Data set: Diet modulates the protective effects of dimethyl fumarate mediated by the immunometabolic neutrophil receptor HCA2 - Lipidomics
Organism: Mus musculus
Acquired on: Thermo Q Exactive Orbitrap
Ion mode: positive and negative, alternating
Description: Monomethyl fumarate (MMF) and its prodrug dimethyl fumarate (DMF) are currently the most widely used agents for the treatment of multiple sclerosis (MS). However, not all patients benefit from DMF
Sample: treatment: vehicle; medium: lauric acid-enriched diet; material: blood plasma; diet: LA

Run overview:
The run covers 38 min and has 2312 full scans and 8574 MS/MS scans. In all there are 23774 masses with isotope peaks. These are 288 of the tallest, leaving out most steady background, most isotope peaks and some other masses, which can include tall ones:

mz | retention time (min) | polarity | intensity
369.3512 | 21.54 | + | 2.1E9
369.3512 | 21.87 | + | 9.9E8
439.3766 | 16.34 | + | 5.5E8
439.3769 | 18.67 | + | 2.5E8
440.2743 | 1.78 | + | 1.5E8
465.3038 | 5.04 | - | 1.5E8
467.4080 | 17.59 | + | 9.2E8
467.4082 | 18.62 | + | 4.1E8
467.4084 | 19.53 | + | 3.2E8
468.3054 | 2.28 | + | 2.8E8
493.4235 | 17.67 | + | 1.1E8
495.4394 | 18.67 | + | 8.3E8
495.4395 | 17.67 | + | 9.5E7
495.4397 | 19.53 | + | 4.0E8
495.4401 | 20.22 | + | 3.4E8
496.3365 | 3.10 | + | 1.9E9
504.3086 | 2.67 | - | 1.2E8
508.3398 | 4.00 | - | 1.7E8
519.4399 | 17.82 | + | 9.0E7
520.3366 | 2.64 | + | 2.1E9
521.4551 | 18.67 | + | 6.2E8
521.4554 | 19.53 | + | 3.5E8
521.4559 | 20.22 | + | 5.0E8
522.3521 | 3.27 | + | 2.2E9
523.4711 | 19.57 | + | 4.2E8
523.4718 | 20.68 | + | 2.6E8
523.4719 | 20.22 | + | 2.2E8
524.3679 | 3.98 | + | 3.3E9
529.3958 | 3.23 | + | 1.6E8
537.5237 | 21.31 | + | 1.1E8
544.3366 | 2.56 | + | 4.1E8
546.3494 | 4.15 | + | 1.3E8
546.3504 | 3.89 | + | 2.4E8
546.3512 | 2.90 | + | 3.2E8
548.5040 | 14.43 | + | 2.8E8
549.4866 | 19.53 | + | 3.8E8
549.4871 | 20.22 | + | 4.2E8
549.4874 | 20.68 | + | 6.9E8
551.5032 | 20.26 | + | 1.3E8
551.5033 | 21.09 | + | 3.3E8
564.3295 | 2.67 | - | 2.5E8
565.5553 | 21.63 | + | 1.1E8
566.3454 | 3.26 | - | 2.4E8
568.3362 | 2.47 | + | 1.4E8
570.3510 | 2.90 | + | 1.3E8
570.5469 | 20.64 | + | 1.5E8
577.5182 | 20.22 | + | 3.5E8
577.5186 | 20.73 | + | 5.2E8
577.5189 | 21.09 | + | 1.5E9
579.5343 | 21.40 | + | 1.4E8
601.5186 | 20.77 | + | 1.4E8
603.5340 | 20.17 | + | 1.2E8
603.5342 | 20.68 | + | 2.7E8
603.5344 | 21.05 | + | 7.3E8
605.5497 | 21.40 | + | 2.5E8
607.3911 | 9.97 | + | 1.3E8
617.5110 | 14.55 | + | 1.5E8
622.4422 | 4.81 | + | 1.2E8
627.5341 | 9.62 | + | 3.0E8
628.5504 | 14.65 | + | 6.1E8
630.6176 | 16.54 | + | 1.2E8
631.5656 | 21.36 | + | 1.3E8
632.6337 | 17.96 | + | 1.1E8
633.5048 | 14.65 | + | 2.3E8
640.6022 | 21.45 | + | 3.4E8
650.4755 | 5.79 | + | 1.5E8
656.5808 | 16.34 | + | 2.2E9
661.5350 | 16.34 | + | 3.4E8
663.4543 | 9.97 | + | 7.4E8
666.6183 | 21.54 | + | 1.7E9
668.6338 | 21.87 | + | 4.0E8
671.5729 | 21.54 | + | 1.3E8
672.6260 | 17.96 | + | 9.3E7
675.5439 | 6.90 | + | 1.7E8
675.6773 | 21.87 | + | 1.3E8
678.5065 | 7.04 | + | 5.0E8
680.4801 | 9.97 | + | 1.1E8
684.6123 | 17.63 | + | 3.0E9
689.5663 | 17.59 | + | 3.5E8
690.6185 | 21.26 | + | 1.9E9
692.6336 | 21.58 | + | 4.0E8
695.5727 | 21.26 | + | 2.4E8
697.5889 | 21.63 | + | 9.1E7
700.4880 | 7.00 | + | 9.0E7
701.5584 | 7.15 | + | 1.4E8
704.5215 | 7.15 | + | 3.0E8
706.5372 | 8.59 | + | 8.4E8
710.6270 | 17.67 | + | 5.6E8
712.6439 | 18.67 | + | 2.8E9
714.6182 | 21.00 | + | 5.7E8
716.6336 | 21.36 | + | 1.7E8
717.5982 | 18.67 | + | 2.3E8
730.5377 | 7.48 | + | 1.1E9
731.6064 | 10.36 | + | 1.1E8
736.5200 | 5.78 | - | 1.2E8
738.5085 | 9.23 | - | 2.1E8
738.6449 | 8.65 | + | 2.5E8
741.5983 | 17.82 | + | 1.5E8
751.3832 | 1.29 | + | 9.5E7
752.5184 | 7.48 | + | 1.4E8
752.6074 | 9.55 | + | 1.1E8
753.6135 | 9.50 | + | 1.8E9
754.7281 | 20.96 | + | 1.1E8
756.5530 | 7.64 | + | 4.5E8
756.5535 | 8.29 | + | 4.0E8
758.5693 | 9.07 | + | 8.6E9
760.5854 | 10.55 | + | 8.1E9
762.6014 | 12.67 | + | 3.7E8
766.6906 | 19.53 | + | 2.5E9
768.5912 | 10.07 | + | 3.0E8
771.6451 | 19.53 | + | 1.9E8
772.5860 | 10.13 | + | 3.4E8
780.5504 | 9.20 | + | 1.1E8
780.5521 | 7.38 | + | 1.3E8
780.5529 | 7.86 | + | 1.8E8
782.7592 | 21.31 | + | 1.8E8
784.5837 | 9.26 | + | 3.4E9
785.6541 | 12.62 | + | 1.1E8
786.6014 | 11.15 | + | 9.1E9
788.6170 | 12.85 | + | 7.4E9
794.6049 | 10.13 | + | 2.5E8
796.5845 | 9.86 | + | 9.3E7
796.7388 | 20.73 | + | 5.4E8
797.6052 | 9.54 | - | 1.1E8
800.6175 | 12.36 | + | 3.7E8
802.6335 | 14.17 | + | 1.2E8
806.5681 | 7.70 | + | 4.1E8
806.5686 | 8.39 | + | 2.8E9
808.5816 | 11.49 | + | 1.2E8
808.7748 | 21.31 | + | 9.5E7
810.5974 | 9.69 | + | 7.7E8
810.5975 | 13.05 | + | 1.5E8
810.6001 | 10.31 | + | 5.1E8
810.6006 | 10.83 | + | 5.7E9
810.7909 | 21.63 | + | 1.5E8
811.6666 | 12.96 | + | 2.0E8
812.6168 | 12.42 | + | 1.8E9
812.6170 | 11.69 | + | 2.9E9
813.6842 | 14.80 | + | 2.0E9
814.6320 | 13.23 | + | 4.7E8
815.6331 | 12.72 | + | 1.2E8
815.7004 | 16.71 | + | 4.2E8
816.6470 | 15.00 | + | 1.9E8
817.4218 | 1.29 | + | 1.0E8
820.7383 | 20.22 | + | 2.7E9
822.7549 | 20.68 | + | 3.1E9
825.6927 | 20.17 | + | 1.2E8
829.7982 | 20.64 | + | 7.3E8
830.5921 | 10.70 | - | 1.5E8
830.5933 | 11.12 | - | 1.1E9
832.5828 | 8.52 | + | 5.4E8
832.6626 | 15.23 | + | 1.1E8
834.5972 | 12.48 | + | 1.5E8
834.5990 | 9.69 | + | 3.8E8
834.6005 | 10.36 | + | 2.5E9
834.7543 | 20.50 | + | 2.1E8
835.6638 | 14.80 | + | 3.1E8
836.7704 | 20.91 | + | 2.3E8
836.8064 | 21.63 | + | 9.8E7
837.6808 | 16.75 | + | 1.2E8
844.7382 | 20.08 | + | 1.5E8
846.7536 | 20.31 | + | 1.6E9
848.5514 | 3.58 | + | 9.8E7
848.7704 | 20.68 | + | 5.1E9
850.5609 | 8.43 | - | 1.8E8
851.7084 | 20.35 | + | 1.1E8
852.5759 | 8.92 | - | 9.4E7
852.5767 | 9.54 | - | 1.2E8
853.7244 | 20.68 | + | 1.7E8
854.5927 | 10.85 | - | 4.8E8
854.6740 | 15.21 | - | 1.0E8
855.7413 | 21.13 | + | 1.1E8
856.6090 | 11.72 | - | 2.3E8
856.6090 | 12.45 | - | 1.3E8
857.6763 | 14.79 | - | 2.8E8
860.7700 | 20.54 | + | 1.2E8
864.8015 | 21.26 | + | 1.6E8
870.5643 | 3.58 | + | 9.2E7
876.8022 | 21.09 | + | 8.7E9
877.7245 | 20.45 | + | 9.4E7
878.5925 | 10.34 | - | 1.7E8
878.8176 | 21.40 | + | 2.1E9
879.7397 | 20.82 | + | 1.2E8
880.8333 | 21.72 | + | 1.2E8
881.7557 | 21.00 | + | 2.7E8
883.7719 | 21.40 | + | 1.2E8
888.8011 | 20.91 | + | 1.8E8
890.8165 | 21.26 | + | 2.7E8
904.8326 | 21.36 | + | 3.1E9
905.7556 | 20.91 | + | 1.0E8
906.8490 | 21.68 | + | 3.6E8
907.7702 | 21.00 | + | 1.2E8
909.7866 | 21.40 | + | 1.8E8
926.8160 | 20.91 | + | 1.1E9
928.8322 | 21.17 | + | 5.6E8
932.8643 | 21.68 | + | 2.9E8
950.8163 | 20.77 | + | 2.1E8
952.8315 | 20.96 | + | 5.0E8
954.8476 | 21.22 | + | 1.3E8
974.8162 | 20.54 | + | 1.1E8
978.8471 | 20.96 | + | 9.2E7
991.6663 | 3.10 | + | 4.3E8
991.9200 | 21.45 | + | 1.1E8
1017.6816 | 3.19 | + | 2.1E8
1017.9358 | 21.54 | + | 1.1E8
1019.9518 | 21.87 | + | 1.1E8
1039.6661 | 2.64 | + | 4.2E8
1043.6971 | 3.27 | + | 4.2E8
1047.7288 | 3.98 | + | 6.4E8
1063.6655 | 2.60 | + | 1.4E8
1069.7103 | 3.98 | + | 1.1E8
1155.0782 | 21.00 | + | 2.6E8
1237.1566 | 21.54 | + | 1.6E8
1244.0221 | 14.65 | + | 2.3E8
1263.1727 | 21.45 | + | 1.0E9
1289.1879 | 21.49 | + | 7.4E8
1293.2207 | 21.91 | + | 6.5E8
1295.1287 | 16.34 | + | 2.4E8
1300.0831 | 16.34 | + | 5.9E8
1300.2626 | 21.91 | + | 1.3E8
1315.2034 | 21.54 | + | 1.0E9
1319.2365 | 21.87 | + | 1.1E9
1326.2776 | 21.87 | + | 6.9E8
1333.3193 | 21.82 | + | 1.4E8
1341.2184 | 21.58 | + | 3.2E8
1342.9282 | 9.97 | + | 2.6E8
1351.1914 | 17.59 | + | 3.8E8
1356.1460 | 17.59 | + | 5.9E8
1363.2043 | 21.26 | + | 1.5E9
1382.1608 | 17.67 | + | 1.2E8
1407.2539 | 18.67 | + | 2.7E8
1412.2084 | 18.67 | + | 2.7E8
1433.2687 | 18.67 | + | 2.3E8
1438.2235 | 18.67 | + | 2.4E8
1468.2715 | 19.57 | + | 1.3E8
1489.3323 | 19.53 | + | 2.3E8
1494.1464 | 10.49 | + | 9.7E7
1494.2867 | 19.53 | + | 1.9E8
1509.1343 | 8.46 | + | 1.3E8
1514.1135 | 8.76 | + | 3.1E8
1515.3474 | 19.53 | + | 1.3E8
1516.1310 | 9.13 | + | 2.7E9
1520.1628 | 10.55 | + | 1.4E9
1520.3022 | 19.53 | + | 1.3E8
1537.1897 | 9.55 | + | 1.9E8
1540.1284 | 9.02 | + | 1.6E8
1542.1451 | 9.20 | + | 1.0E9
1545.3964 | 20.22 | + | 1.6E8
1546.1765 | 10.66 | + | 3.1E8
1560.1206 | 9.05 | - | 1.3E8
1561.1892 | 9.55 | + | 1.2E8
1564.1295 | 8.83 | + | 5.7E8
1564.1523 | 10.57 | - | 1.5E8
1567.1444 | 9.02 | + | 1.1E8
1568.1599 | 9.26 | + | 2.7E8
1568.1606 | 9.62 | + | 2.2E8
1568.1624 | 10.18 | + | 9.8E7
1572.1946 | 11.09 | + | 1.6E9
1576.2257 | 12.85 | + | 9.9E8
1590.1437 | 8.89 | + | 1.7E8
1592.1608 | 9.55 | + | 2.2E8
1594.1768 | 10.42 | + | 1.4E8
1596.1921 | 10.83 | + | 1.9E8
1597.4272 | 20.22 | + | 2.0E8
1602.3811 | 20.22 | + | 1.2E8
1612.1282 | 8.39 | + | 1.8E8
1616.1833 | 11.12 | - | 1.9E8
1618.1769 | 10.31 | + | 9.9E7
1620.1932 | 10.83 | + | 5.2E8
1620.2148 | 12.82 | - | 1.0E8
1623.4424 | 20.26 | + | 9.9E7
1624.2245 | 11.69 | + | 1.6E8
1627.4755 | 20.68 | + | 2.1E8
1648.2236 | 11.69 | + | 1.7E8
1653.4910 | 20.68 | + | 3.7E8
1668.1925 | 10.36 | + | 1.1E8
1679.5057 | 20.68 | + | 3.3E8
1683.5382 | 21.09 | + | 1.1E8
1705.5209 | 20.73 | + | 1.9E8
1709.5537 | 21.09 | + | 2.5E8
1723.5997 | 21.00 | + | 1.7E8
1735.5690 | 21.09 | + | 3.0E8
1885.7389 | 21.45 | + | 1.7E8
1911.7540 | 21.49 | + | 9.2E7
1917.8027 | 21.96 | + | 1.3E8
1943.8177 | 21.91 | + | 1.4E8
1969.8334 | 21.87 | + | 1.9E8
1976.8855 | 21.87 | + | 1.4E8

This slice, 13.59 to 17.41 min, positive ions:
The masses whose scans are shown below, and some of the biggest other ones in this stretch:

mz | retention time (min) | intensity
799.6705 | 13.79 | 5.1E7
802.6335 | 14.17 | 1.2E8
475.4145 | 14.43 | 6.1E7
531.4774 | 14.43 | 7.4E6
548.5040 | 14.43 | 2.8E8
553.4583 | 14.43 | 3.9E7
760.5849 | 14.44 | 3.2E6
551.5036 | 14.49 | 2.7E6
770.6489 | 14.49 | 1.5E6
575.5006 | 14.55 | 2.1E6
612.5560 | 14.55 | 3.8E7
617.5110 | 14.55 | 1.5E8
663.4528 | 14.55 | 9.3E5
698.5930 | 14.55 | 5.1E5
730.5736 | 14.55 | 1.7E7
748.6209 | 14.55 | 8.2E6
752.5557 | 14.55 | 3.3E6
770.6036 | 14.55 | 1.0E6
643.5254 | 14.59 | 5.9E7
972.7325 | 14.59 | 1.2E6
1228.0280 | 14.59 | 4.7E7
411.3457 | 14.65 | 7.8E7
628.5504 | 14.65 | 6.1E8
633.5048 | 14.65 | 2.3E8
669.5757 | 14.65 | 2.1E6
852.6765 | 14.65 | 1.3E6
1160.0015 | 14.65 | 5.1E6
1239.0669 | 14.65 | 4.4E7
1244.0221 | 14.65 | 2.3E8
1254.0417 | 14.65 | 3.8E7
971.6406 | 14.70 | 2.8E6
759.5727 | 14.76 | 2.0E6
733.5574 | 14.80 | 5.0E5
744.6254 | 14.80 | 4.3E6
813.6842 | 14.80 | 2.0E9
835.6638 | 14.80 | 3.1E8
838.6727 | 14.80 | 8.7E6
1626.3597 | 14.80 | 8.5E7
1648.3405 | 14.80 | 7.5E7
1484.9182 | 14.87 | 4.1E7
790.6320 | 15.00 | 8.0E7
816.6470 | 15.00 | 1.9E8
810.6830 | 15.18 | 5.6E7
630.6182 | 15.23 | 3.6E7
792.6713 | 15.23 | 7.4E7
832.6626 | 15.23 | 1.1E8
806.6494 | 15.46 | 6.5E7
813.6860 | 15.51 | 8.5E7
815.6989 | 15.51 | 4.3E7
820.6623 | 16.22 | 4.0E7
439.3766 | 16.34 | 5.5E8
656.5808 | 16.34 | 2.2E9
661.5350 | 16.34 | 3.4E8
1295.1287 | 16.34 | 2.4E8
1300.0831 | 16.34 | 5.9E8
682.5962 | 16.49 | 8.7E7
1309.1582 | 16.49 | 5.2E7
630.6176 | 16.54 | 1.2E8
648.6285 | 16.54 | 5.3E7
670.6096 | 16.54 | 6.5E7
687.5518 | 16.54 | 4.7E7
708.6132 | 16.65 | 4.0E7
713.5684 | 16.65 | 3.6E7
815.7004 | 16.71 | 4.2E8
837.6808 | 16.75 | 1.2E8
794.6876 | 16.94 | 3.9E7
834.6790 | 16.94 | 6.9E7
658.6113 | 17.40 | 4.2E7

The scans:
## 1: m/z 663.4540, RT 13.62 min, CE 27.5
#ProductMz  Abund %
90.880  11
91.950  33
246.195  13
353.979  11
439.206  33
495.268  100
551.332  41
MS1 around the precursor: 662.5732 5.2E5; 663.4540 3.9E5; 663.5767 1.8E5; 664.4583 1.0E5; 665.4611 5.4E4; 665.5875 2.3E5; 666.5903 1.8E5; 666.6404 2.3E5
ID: Likely Tris(2,4-di-tert-butylphenyl)phosphate, CC(C)(C)c1ccc(OP(=O)(Oc2ccc(C(C)(C)C)cc2C(C)(C)C)Oc2ccc(C(C)(C)C)cc2C(C)(C)C)c(C(C)(C)C)c1 or a close isomer (C42H63O4P, [M+H]+). (p = 0.86).
Structure candidates for C42H63O4P [M+H]+, most likely first:
- Tris(2,4-di-tert-butylphenyl)phosphate, CC(C)(C)c1ccc(OP(=O)(Oc2ccc(C(C)(C)C)cc2C(C)(C)C)Oc2ccc(C(C)(C)C)cc2C(C)(C)C)c(C(C)(C)C)c1 0.38
- tris(3,5-ditert-butylphenyl) phosphate, CC(C)(C)c1cc(OP(=O)(Oc2cc(C(C)(C)C)cc(C(C)(C)C)c2)Oc2cc(C(C)(C)C)cc(C(C)(C)C)c2)cc(C(C)(C)C)c1 0.04
- something else 0.58
Assigned peaks:
- 551.332: C34H48O4P+ (loss of C8H16)
- 495.268: C30H40O4P+ (loss of C12H24)
- 439.206: C26H32O4P+

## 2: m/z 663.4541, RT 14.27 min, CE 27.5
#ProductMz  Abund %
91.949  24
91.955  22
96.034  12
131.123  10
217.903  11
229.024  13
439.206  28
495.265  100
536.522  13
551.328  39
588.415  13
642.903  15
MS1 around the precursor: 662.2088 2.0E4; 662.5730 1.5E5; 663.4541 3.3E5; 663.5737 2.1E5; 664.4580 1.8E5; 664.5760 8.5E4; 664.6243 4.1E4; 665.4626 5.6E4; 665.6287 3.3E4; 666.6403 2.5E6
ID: Likely Tris(2,4-di-tert-butylphenyl)phosphate, CC(C)(C)c1ccc(OP(=O)(Oc2ccc(C(C)(C)C)cc2C(C)(C)C)Oc2ccc(C(C)(C)C)cc2C(C)(C)C)c(C(C)(C)C)c1 or a close isomer (C42H63O4P, [M+H]+). (p = 0.80).
Structure candidates for C42H63O4P [M+H]+, most likely first:
- Tris(2,4-di-tert-butylphenyl)phosphate, CC(C)(C)c1ccc(OP(=O)(Oc2ccc(C(C)(C)C)cc2C(C)(C)C)Oc2ccc(C(C)(C)C)cc2C(C)(C)C)c(C(C)(C)C)c1 0.37
- tris(3,5-ditert-butylphenyl) phosphate, CC(C)(C)c1cc(OP(=O)(Oc2cc(C(C)(C)C)cc(C(C)(C)C)c2)Oc2cc(C(C)(C)C)cc(C(C)(C)C)c2)cc(C(C)(C)C)c1 0.07
- something else 0.56
Assigned peaks:
- 551.328: C34H48O4P+ (loss of C8H16)
- 495.265: C30H40O4P+ (loss of C12H24)
- 439.206: C26H32O4P+

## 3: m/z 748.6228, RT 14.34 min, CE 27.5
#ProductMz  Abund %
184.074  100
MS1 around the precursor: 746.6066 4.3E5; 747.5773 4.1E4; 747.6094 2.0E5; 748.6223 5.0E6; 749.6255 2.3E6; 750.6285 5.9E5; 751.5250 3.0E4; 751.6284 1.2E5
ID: Lipid PC O-34:0 (C42H86NO7P, [M+H]+); chains and positions are not fixed. (p = 1.00).
Assigned peaks:
- 184.074: C5H15NO4P+

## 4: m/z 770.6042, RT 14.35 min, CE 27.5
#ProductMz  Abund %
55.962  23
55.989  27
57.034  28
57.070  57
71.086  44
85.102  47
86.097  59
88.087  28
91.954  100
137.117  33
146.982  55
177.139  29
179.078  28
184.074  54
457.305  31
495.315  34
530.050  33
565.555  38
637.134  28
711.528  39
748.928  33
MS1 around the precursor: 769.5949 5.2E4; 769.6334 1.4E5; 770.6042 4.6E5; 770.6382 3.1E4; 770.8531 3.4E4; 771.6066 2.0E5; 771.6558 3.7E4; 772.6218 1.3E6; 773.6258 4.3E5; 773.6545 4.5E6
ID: Elutes with scan 3, and together they fit one molecule, C42H86NO7P, as [M+H]+ there and [M+Na]+ here. The ion is then C42H86NNaO7P+.
Assigned peaks:
- 711.528: C39H77NaO7P+ (loss of C3H9N)
- 565.555: C37H73O3+
- 457.305: C23H47NaO5P+
- 146.982: C2H5NaO4P+
- 86.097: C5H12N+
- 85.102: C6H13+
- 71.086: C5H11+
- 57.070: C4H9+
- 57.034: C3H5O+

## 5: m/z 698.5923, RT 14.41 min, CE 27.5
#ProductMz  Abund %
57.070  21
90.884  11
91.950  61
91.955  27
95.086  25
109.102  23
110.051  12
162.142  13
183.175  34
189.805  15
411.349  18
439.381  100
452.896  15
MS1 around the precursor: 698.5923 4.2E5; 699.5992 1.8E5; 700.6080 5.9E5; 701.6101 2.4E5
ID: Ion formula probably C41H80NO7+.
Assigned peaks:
- 439.381: C27H51O4+
- 411.349: C25H47O4+
- 183.175: C12H23O+
- 109.102: C8H13+
- 95.086: C7H11+
- 57.070: C4H9+

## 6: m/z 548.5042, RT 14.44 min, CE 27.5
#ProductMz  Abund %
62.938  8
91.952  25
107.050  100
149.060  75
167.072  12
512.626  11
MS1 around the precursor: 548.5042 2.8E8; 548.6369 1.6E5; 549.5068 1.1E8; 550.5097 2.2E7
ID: Likely Irganox 1076, CCCCCCCCCCCCCCCCCCOC(=O)CCc1cc(C(C)(C)C)c(O)c(C(C)(C)C)c1 or a close isomer (C35H62O3, [M+NH4]+). (p = 0.79). Class: Fatty Acyls.
Assigned peaks:
- 149.060: C9H9O2+
- 107.050: C7H7O+

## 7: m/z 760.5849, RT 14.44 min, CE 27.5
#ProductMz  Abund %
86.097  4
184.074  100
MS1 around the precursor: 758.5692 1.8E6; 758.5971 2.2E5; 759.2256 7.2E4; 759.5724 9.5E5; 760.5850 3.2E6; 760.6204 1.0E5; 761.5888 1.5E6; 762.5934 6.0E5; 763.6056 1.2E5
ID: Ion formula probably C42H83NO8P+. (p = 0.83). Class: Glycerophospholipids.
Assigned peaks:
- 184.074: C5H15NO4P+

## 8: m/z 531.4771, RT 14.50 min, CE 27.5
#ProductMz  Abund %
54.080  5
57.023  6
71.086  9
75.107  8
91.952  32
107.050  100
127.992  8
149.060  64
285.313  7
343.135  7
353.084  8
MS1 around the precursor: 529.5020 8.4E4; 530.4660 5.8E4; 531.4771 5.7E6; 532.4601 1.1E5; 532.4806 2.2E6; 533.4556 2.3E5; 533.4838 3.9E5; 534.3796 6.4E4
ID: Elutes with scan 6, and together they fit one molecule, C35H62O3, as [M+NH4]+ there and [M+H]+ here. The ion is then C35H63O3+.
Assigned peaks:
- 149.060: C9H9O2+
- 107.050: C7H7O+
- 71.086: C5H11+

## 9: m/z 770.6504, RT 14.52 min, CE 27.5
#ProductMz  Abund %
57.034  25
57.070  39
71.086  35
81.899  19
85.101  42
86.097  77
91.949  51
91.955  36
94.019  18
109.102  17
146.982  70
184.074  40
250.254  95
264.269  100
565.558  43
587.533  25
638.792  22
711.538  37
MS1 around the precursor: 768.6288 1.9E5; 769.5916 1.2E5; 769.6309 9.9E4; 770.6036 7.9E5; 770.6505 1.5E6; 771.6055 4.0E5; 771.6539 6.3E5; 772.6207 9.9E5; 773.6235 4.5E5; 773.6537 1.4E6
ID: Level 3: HexCer 39:1;O2 | C45H87NO8 | [M+H]+.
Assigned peaks:
- 565.558: C37H73O3+
- 264.269: C18H34N+
- 250.254: C17H32N+
- 109.102: C8H13+
- 85.101: C6H13+
- 71.086: C5H11+
- 57.070: C4H9+
- 57.034: C3H5O+

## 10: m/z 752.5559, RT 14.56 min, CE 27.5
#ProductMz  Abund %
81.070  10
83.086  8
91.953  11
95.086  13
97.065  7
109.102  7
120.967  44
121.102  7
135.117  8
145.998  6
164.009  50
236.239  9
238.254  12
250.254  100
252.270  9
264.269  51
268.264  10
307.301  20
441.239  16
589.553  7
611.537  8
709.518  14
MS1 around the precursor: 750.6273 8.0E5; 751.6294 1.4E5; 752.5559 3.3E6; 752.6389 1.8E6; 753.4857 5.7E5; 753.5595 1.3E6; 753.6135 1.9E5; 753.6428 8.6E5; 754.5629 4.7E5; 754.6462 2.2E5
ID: Probably PE O-36:2, C41H80NO7P, as [M+Na]+. This scan alone may not settle the call. (p = 0.71).
Assigned peaks:
- 709.518: C39H75NaO7P+ (loss of C2H5N)
- 611.537: C39H72NaO3+ (loss of C2H8NO4P)
- 441.239: C21H39NaO6P+
- 307.301: C21H39O+
- 268.264: C17H34NO+
- 264.269: C18H34N+
- 252.270: C17H34N+
- 250.254: C17H32N+
- 238.254: C16H32N+
- 236.239: C16H30N+
- 164.009: C2H8NNaO4P+
- 145.998: C2H6NNaO3P+
- 135.117: C10H15+
- 121.102: C9H13+
- 109.102: C8H13+
- 97.065: C6H9O+
- 95.086: C7H11+
- 83.086: C6H11+
- 81.070: C6H9+

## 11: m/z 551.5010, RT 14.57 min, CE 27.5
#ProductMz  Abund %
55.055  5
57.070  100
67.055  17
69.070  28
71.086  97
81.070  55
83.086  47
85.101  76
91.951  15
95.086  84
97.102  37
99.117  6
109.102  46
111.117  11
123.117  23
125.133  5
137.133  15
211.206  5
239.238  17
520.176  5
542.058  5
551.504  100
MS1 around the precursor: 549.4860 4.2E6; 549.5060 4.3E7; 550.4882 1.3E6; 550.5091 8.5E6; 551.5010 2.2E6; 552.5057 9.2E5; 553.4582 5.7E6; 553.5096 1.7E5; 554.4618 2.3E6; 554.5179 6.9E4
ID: Ion formula probably C35H67O4+.
Assigned peaks:
- 551.504: C35H67O4+ (precursor)
- 239.238: C16H31O+
- 211.206: C14H27O+
- 137.133: C10H17+
- 125.133: C9H17+
- 123.117: C9H15+
- 111.117: C8H15+
- 109.102: C8H13+
- 99.117: C7H15+
- 97.102: C7H13+
- 95.086: C7H11+
- 85.101: C6H13+
- 83.086: C6H11+
- 81.070: C6H9+
- 71.086: C5H11+
- 69.070: C5H9+
- 67.055: C5H7+
- 57.070: C4H9+
- 55.055: C4H7+

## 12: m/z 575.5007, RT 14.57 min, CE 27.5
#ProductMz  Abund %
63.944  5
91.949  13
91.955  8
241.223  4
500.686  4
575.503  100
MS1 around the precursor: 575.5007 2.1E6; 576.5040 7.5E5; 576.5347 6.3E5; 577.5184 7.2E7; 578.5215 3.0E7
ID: Reads as inorganic or metal-containing ion. (p = 0.65)

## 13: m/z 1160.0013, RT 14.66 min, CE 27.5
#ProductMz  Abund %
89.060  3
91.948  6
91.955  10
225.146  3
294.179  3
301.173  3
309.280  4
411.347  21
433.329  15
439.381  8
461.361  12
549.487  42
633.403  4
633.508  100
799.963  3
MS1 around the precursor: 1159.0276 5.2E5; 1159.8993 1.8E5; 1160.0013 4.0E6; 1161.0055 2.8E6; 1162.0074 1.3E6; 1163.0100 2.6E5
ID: The ion is C70H136NaO10+. Another ion of the same compound would help confirm this. Some main peaks are unassigned, so the spectrum may be mixed.

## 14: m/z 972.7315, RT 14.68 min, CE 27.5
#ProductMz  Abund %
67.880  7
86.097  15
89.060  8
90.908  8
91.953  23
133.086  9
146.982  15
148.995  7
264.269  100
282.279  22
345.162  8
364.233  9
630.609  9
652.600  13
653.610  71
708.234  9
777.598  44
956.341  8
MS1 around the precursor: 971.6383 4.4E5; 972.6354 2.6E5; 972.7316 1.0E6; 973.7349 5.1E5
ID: Probably Hex2Cer 42:2;O2, C54H101NO13, as [M+H]+. (p = 0.89).
Assigned peaks:
- 653.610: C41H81O5+
- 630.609: C38H80NO5+
- 364.233: C17H34NO7+
- 345.162: C27H21+
- 282.279: C18H36NO+
- 264.269: C18H34N+
- 86.097: C5H12N+

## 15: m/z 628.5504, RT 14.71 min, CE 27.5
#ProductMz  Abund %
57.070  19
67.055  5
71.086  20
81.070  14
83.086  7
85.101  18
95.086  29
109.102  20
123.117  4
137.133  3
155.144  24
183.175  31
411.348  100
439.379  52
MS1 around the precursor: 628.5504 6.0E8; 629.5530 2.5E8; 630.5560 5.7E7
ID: triacylglycerol; TG 34:0; C37H70O6; [M+NH4]+.
Assigned peaks:
- 439.379: C27H51O4+ (loss of C10H23NO2)
- 411.348: C25H47O4+
- 183.175: C12H23O+
- 155.144: C10H19O+
- 109.102: C8H13+
- 95.086: C7H11+
- 85.101: C6H13+
- 83.086: C6H11+
- 81.070: C6H9+
- 71.086: C5H11+
- 67.055: C5H7+
- 57.070: C4H9+

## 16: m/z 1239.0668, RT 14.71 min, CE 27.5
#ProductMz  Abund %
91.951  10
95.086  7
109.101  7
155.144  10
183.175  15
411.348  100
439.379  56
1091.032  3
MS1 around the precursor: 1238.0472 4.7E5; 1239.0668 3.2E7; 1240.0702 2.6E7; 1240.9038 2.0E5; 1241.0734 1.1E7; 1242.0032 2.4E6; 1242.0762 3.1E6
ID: Elutes with scan 15, and together they fit one molecule, C37H70O6, as [M+NH4]+ there and [2M+NH4]+ here. That would make the ion C74H144NO12+.
Assigned peaks:
- 439.379: C27H51O4+
- 411.348: C25H47O4+
- 183.175: C12H23O+
- 155.144: C10H19O+
- 109.101: C8H13+
- 95.086: C7H11+

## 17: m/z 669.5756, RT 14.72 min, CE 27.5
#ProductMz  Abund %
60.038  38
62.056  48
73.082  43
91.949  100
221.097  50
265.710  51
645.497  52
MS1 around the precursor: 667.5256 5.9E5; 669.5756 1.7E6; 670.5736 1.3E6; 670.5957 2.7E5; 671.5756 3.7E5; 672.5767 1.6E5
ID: Ion formula probably C39H77N2O6+. Another ion of the same compound would help confirm this. Some main peaks are unassigned, so the spectrum may be mixed.

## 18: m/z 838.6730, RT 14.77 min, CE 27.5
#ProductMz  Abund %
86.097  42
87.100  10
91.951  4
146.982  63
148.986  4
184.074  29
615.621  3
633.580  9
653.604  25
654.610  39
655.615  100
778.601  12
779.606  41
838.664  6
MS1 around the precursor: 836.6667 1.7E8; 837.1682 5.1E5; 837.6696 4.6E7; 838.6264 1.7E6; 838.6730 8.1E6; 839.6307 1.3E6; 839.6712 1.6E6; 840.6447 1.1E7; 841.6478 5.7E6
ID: The ion is C46H94N3NaO6P+. Another ion of the same compound would help confirm this. (p = 0.92).
Assigned peaks:
- 779.606: C43H85N2NaO6P+ (loss of C3H9N)
- 146.982: C2H5NaO4P+
- 86.097: C5H12N+

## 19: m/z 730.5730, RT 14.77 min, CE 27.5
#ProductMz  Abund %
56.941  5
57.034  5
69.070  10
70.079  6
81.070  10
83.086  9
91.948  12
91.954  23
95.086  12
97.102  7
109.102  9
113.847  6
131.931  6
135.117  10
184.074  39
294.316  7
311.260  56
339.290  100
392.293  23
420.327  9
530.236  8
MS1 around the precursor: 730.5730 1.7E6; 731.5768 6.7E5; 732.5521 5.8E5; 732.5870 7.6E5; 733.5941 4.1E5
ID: This mass peaks at the same time as that of scan 10, and the two masses fit one molecule, C41H80NO7P, as [M+Na]+ there and [M+H]+ here. That would make the ion C41H81NO7P+.
Assigned peaks:
- 420.327: C22H47NO4P+
- 339.290: C21H39O3+
- 311.260: C19H35O3+
- 294.316: C20H40N+
- 184.074: C5H15NO4P+
- 135.117: C10H15+
- 109.102: C8H13+
- 97.102: C7H13+
- 95.086: C7H11+
- 83.086: C6H11+
- 81.070: C6H9+
- 69.070: C5H9+
- 57.034: C3H5O+

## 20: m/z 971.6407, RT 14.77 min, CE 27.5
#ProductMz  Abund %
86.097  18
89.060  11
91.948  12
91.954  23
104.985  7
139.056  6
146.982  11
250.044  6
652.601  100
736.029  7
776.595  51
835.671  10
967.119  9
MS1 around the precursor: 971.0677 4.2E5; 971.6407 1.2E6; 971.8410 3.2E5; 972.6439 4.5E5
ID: Fragments with one fitting formula: 89.060 C4H9O2+, 86.097 C5H12N+. Formula: undetermined. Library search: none.

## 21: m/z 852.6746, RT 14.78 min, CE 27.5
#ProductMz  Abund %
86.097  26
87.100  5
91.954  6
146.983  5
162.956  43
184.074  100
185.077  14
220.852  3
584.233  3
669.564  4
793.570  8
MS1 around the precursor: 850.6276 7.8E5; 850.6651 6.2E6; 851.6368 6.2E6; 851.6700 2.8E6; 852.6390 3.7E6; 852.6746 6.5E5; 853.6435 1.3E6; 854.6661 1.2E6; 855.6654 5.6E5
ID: A weak lead: PC O-42:5, C50H92NO7P, [M+H]+. What was isolated is the M+2 isotope of that ion. (p = 0.59) The spectrum may be mixed.

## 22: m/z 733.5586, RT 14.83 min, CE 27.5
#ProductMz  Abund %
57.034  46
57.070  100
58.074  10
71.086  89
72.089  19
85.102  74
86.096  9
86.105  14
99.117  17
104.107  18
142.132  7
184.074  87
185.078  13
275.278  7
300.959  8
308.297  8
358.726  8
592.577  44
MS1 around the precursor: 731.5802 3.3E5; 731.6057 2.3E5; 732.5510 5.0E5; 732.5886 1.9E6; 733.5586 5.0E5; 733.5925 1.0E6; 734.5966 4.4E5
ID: Fragments with one fitting formula: 104.107 C5H14NO+, 99.117 C7H15+, 86.096 C5H12N+, 85.102 C6H13+, 71.086 C5H11+, 57.070 C4H9+, 57.034 C3H5O+. Formula: undetermined. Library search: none. The spectrum may be mixed.

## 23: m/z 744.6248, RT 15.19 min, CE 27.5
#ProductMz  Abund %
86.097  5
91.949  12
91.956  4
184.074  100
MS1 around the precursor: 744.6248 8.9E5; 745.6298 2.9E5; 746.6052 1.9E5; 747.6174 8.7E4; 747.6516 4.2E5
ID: A weak lead: PC O-35:0, C43H88NO7P, [M+H-H2O]+. (p = 0.55).
Assigned peaks:
- 184.074: C5H15NO4P+
- 86.097: C5H12N+

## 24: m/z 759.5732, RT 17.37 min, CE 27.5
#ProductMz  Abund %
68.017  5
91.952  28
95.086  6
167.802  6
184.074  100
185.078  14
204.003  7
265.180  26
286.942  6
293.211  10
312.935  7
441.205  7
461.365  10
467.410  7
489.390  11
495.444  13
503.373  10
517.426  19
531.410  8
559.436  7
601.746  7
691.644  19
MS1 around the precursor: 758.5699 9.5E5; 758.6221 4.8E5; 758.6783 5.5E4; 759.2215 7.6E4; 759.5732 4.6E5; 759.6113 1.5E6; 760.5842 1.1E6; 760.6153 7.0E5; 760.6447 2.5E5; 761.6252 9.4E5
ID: Lipid PC 34:2 (C42H80NO8P, [M+H]+); chains and positions are not fixed. What was isolated is the M+1 isotope of that ion. (p = 0.93) The spectrum may be mixed.

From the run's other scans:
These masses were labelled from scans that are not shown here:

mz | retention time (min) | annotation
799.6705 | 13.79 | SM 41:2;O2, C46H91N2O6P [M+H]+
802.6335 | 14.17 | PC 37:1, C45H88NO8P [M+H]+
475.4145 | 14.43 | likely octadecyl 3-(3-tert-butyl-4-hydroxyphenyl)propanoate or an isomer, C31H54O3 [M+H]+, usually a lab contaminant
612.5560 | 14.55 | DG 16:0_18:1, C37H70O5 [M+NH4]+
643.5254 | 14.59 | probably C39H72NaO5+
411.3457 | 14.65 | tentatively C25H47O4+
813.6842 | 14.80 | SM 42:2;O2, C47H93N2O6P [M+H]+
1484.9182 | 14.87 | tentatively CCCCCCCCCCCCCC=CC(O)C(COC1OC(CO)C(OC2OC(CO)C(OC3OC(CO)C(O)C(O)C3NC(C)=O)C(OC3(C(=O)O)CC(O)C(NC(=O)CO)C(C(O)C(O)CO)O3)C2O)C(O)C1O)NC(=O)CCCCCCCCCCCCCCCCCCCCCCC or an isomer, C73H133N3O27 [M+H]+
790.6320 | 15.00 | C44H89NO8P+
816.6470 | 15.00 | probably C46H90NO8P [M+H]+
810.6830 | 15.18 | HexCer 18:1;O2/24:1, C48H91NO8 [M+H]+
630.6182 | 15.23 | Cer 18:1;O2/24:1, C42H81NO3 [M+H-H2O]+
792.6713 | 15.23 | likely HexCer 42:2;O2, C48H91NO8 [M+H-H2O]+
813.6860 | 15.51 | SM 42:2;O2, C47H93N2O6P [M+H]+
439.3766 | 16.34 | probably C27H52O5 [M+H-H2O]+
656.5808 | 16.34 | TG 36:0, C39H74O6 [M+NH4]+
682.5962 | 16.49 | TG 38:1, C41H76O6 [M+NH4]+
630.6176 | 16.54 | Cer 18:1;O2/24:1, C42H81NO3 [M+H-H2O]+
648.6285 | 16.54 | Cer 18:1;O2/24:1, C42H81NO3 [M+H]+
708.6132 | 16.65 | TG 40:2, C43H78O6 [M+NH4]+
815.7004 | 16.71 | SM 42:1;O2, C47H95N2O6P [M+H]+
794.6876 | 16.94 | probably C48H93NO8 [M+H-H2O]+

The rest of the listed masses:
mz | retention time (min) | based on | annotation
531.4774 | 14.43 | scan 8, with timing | probably [M+H]+ of the molecule that gives 548.5040 (likely Irganox 1076 or an isomer), usually a lab contaminant
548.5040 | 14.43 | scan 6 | likely Irganox 1076 or an isomer, C35H62O3 [M+NH4]+, usually a lab contaminant
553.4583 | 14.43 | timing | probably [M+Na]+ of the molecule that gives 548.5040 (likely Irganox 1076 or an isomer), usually a lab contaminant
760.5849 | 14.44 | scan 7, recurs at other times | tentatively C42H83NO8P+ (perhaps background, or a peak's tail)
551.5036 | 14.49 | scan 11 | tentatively C35H67O4+
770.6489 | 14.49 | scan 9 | HexCer 39:1;O2, C45H87NO8 [M+H]+
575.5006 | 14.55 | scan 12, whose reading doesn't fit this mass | no label
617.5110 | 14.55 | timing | probably [M+Na]+ of the molecule that gives 612.5560 (DG 16:0_18:1)
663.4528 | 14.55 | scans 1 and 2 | likely Tris(2,4-di-tert-butylphenyl)phosphate or an isomer, C42H63O4P [M+H]+, usually a lab contaminant
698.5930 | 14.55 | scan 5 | tentatively C41H80NO7+
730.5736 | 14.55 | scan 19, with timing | probably [M+H]+ of the molecule that gives 752.5557 (likely PE O-36:2)
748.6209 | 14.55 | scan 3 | PC O-34:0, C42H86NO7P [M+H]+
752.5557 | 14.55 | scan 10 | likely PE O-36:2, C41H80NO7P [M+Na]+
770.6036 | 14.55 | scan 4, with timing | probably [M+Na]+ of the molecule that gives 748.6209 (PC O-34:0)
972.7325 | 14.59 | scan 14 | likely Hex2Cer 42:2;O2, C54H101NO13 [M+H]+
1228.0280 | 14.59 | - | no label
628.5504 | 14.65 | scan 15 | TG 34:0, C37H70O6 [M+NH4]+
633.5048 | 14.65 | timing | probably [M+Na]+ of the molecule that gives 628.5504 (TG 34:0)
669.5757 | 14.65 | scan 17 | tentatively C39H77N2O6+ (the spectrum may be mixed)
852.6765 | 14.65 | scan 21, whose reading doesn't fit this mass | no label
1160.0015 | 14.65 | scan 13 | probably C70H136NaO10+ (the spectrum may be mixed)
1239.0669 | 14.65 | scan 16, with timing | probably [2M+NH4]+ of the molecule that gives 628.5504 (TG 34:0)
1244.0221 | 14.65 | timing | probably [2M+Na]+ of the molecule that gives 628.5504 (TG 34:0)
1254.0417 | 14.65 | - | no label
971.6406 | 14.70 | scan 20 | no label
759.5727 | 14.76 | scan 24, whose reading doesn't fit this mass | no label
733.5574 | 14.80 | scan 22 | no label
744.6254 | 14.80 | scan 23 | tentatively PC O-35:0, C43H88NO7P [M+H-H2O]+
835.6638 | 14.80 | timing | probably [M+Na]+ of the molecule that gives 813.6842 (SM 42:2;O2)
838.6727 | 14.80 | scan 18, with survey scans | probably an isotope peak of 835.6638, and not the ion that its scan alone suggests
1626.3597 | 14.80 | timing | probably [2M+H]+ of the molecule that gives 813.6842 (SM 42:2;O2)
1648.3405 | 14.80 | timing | probably [2M+Na]+ of the molecule that gives 813.6842 (SM 42:2;O2)
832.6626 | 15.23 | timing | probably [M+Na]+ of the molecule that gives 792.6713 (likely HexCer 42:2;O2)
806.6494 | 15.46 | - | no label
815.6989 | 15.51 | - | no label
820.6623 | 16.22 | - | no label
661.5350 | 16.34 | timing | probably [M+Na]+ of the molecule that gives 656.5808 (TG 36:0)
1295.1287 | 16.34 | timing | probably [2M+NH4]+ of the molecule that gives 656.5808 (TG 36:0)
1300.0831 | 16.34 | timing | probably [2M+Na]+ of the molecule that gives 656.5808 (TG 36:0)
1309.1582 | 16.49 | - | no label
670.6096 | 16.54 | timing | probably [M+Na]+ of the molecule that gives 648.6285 (Cer 18:1;O2/24:1)
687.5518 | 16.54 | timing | probably [M+Na]+ of the molecule that gives 682.5962 (TG 38:1)
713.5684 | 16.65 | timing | probably [M+Na]+ of the molecule that gives 708.6132 (TG 40:2)
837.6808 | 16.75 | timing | probably [M+Na]+ of the molecule that gives 815.7004 (SM 42:1;O2)
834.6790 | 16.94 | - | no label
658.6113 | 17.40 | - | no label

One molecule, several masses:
- At 14.43 min, 3 masses probably come from one molecule, likely Irganox 1076 or an isomer (C35H62O3), usually a lab contaminant: 548.5040 [M+NH4]+, 531.4774 [M+H]+ and 553.4583 [M+Na]+.
- At 14.55 min, 2 masses probably come from one molecule, PC O-34:0 (C42H86NO7P): 748.6209 [M+H]+ and 770.6036 [M+Na]+.
- At 14.55 min, 2 masses probably come from one molecule, likely PE O-36:2 (C41H80NO7P): 752.5557 [M+Na]+ and 730.5736 [M+H]+.
- At 14.55 min, 2 masses probably come from one molecule, DG 16:0_18:1 (C37H70O5): 612.5560 [M+NH4]+ and 617.5110 [M+Na]+.
- At 14.65 min, 4 masses probably come from one molecule, TG 34:0 (C37H70O6): 628.5504 [M+NH4]+, 633.5048 [M+Na]+, 1244.0221 [2M+Na]+ and 1239.0669 [2M+NH4]+.
- At 14.80 min, 4 masses probably come from one molecule, SM 42:2;O2 (C47H93N2O6P): 813.6842 [M+H]+, 835.6638 [M+Na]+, 1626.3597 [2M+H]+ and 1648.3405 [2M+Na]+.
- At 15.23 min, 2 masses probably come from one molecule, likely HexCer 42:2;O2 (C48H91NO8): 792.6713 [M+H-H2O]+ and 832.6626 [M+Na]+.
- At 16.34 min, 4 masses probably come from one molecule, TG 36:0 (C39H74O6): 656.5808 [M+NH4]+, 661.5350 [M+Na]+, 1300.0831 [2M+Na]+ and 1295.1287 [2M+NH4]+.
- At 16.49 min, 2 masses probably come from one molecule, TG 38:1 (C41H76O6): 682.5962 [M+NH4]+ and 687.5518 [M+Na]+.
- At 16.54 min, 2 masses probably come from one molecule, Cer 18:1;O2/24:1 (C42H81NO3): 648.6285 [M+H]+ and 670.6096 [M+Na]+.
- At 16.65 min, 2 masses probably come from one molecule, TG 40:2 (C43H78O6): 708.6132 [M+NH4]+ and 713.5684 [M+Na]+.
- At 16.71 min, 2 masses probably come from one molecule, SM 42:1;O2 (C47H95N2O6P): 815.7004 [M+H]+ and 837.6808 [M+Na]+.